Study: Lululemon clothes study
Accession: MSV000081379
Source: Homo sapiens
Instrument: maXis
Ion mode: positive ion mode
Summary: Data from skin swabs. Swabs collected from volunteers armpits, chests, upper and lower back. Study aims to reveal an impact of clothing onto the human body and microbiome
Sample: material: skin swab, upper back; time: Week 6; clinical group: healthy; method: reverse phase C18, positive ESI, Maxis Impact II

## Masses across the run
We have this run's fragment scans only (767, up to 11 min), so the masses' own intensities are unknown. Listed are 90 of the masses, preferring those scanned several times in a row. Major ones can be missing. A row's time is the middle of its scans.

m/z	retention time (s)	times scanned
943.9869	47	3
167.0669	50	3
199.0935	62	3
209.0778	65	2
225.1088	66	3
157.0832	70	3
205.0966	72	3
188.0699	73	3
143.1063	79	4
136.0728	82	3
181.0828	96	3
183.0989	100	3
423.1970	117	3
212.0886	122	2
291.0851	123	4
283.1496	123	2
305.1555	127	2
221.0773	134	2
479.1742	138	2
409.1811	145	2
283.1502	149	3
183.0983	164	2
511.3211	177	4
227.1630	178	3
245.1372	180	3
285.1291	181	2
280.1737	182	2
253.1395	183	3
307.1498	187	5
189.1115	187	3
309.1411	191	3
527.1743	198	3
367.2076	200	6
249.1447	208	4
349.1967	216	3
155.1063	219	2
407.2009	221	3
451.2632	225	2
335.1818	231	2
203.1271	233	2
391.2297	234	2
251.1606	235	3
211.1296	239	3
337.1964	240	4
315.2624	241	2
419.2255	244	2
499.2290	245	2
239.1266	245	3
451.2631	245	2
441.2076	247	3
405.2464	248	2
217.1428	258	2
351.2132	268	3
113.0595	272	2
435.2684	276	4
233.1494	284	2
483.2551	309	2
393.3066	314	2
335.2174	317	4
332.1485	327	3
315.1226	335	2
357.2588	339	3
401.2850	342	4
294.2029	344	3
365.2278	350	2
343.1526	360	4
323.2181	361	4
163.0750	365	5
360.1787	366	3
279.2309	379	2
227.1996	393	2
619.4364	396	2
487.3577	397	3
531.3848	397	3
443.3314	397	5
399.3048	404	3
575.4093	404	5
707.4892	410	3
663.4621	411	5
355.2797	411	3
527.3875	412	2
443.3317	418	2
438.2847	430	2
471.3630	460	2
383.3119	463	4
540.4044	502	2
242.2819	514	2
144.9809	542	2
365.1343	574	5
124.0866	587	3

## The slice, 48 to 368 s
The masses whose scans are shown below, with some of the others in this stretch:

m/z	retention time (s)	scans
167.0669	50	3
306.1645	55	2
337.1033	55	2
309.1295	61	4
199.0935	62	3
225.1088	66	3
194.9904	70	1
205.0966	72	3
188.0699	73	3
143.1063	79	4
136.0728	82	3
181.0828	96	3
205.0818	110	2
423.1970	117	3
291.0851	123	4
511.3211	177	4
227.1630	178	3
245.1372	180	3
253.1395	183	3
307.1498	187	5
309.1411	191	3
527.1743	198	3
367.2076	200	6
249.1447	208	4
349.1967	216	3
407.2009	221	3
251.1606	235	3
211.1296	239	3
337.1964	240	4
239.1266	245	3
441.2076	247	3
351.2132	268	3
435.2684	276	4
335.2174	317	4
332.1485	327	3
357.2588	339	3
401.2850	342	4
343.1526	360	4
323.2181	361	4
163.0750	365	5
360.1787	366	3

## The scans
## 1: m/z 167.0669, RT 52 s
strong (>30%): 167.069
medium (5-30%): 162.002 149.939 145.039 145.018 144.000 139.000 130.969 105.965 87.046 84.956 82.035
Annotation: Ion formula probably C7H12NaO3+. Another ion of the same compound would help confirm this. Much of the strong signal is not assigned to this ion.

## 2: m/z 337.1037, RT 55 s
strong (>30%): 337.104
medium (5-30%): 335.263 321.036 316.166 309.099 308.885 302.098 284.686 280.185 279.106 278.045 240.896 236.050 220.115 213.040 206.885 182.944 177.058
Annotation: Ion formula probably C18H18NaO5+. Another ion of the same compound would help confirm this. Much of the strong signal is not assigned to this ion.

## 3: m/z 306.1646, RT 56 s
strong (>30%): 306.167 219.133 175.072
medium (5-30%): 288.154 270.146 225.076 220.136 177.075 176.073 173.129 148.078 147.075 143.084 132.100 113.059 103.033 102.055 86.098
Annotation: Assigned ions: 288.154 C12H22N3O5+, 270.146 C12H20N3O4+, 219.133 C9H19N2O4+, 175.072 C6H11N2O4+, 147.075 C5H11N2O3+, 102.055 C4H8NO2+. C12H24N3O6+; most likely C12H23N3O6 as [M+H]+. No structure assigned. (p = 0.94)

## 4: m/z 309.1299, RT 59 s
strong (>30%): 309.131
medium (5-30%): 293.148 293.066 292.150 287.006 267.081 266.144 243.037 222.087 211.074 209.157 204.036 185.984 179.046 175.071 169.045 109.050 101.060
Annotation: Ion formula C14H22NaO6+; adduct and structure open. Another ion of the same compound would help confirm this.

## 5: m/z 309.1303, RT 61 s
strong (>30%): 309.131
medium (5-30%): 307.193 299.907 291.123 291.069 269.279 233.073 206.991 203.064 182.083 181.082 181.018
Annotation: Ion formula C14H22NaO6+; adduct and structure open. Another ion of the same compound would help confirm this.

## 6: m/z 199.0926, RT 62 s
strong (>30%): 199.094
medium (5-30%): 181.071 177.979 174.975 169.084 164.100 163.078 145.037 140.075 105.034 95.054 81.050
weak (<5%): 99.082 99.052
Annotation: Losses from the precursor: CH2O to 169.084. Ion formula probably C8H16NaO4+. Another ion of the same compound would help confirm this.

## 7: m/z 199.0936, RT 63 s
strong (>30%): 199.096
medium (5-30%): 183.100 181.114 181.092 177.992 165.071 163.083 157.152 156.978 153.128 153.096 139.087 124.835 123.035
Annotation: Ion formula C8H16NaO4+; adduct and structure open. Another ion of the same compound would help confirm this.

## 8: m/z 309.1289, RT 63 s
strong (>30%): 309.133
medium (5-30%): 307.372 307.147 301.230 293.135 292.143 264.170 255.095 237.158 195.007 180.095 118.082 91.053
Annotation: Losses from the precursor: 3 H2O to 255.095. Ion formula probably C14H22NaO6+. Another ion of the same compound would help confirm this.

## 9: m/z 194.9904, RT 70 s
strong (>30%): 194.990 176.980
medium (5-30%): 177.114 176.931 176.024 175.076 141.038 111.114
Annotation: Losses from the precursor: H2O to 176.980. Ion formula C6H4NaO6+; adduct and structure open. A better scan would help confirm this.

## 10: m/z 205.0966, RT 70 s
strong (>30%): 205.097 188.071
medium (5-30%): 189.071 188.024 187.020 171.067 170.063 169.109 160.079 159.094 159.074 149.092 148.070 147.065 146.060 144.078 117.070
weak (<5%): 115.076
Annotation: Fragment formulas: 188.071 C11H10NO2+, 146.060 C9H8NO+, 117.070 C9H9+. C11H13N2O2+; most likely C11H12N2O2 as [M+H]+. No structure assigned. (p = 0.90).
Structure candidates for C11H12N2O2 [M+H]+, most likely first:
  Tryptophan, NC(Cc1c[nH]c2ccccc12)C(=O)O 0.22
  2-(1H-indol-3-ylmethylamino)acetic acid, O=C(O)CNCc1c[nH]c2ccccc12 0.04
  not listed 0.74

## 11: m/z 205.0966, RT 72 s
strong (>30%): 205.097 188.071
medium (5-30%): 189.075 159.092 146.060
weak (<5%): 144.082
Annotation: The precursor loses H3N (ammonia) to 188.071, CH2O2 (formic acid (or H2O + CO)) to 159.092. Characteristic ions: 159.092 tryptophan immonium. [M+H]+, C11H12N2O2, NC(Cc1c[nH]c2ccccc12)C(=O)O, Tryptophan [level 2] Alternative with the same formula: O=C(O)CNCc1c[nH]c2ccccc12. Class: Organoheterocyclic compounds / Indoles and derivatives.

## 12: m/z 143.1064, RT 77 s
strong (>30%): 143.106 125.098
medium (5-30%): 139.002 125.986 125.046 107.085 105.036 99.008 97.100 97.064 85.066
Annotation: Fragment formulas: 125.098 C8H13O+, 107.085 C8H11+, 97.100 C7H13+, 85.066 C5H9O+. C8H15O2+; most likely C8H14O2 as [M+H]+. No structure assigned. (p = 0.90). Likely class: Lactones.
Structure candidates for C8H14O2 [M+H]+, most likely first:
  CCCC1CCCC(=O)O1 0.23
  gamma-Octanolactone, CCCCC1CCC(=O)O1 0.12
  not listed 0.65

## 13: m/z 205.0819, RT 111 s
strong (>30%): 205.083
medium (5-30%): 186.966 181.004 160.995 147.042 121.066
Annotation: Ion formula C10H14NaO3+; adduct and structure open. Another ion of the same compound would help confirm this. (p = 0.92)

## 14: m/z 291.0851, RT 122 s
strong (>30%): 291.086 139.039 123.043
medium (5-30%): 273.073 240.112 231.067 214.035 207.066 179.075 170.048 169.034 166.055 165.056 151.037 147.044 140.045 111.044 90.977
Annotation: Peaks explained: 273.073 C15H13O5+, 231.067 C13H11O4+, 207.066 C11H11O4+, 165.056 C9H9O3+, 139.039 C7H7O3+, 123.043 C7H7O2+. Ion formula C15H15O6+; adduct and structure open. (p = 1.00). Likely class: Flavonoids.
Structure candidates for C15H14O6 [M+H]+, most likely first:
  epicatechin, Oc1cc(O)c2c(c1)OC(c1ccc(O)c(O)c1)C(O)C2 0.26
  2-(2,3-dihydroxyphenyl)-3,4-dihydro-2H-chromene-3,5,7-triol, Oc1cc(O)c2c(c1)OC(c1cccc(O)c1O)C(O)C2 0.09
  Oc1cc(C2Oc3cccc(O)c3CC2O)cc(O)c1O 0.04
  not listed 0.61

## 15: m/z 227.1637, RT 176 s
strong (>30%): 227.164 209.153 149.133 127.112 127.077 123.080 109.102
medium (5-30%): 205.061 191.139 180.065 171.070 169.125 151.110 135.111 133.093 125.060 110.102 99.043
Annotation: Peaks explained: 209.153 C13H21O2+, 127.112 C8H15O+, 123.080 C8H11O+. Ion formula C13H23O3+; adduct and structure open. (p = 0.97)

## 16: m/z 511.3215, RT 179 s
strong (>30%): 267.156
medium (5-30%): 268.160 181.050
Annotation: Ion formula C26H48NaO8+; adduct and structure open. (p = 0.98)

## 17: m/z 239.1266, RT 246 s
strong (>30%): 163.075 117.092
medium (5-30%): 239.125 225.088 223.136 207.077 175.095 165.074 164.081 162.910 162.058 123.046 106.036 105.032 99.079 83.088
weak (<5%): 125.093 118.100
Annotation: Fragments: 175.095 C8H15O4+, 163.075 C10H11O2+, 123.046 C7H7O2+, 117.092 C6H13O2+, 105.032 C7H5O+, 99.079 C6H11O+. C13H19O4+; most likely C13H18O4 as [M+H]+. No structure assigned. (p = 0.94) Likely class: Benzene and substituted derivatives.

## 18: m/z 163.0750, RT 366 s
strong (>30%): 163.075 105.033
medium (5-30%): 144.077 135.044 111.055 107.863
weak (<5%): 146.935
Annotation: Assigned product ions: 135.044 C8H7O2+, 105.033 C7H5O+. C10H11O2+; most likely C10H10O2 as [M+H]+. No structure assigned. (p = 0.93)

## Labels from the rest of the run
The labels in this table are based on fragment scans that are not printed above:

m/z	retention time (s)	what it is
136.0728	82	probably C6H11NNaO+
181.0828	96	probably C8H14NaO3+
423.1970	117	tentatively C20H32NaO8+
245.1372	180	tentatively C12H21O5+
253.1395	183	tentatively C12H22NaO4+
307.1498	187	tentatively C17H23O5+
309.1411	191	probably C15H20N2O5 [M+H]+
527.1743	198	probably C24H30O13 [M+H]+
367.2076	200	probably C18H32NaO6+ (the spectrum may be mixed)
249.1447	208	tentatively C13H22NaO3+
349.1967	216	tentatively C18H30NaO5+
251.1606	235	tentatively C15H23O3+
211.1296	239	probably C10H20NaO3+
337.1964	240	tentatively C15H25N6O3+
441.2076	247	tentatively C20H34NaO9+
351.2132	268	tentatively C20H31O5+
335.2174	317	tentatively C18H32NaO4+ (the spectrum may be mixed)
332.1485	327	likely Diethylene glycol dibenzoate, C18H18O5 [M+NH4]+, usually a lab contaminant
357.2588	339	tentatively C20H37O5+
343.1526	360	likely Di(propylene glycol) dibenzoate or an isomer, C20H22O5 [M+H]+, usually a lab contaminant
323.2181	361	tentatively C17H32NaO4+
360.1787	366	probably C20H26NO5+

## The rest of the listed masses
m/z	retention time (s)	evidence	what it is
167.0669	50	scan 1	tentatively C7H12NaO3+ (the spectrum may be mixed)
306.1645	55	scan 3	probably C12H23N3O6 [M+H]+
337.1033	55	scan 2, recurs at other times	tentatively C18H18NaO5+ (the spectrum may be mixed) (perhaps background, or a peak's tail)
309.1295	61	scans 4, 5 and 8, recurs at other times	probably C14H22NaO6+ (perhaps background, or a peak's tail)
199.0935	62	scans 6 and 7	tentatively C8H16NaO4+
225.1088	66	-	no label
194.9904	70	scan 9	probably C6H4NaO6+
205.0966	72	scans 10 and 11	putatively Tryptophan or an isomer, C11H12N2O2 [M+H]+
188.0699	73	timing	probably [M+H-NH3]+ of the molecule that gives 205.0966 (putatively Tryptophan or an isomer)
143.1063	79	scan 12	probably C8H14O2 [M+H]+
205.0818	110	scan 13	probably C10H14NaO3+
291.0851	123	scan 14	C15H15O6+
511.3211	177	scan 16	C26H48NaO8+
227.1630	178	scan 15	C13H23O3+
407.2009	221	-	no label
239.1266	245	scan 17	probably C13H18O4 [M+H]+
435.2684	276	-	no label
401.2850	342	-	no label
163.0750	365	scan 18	probably C10H10O2 [M+H]+

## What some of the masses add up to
- At 72 s, 2 masses probably come from one molecule, putatively Tryptophan or an isomer (C11H12N2O2): 205.0966 [M+H]+ and 188.0699 [M+H-NH3]+.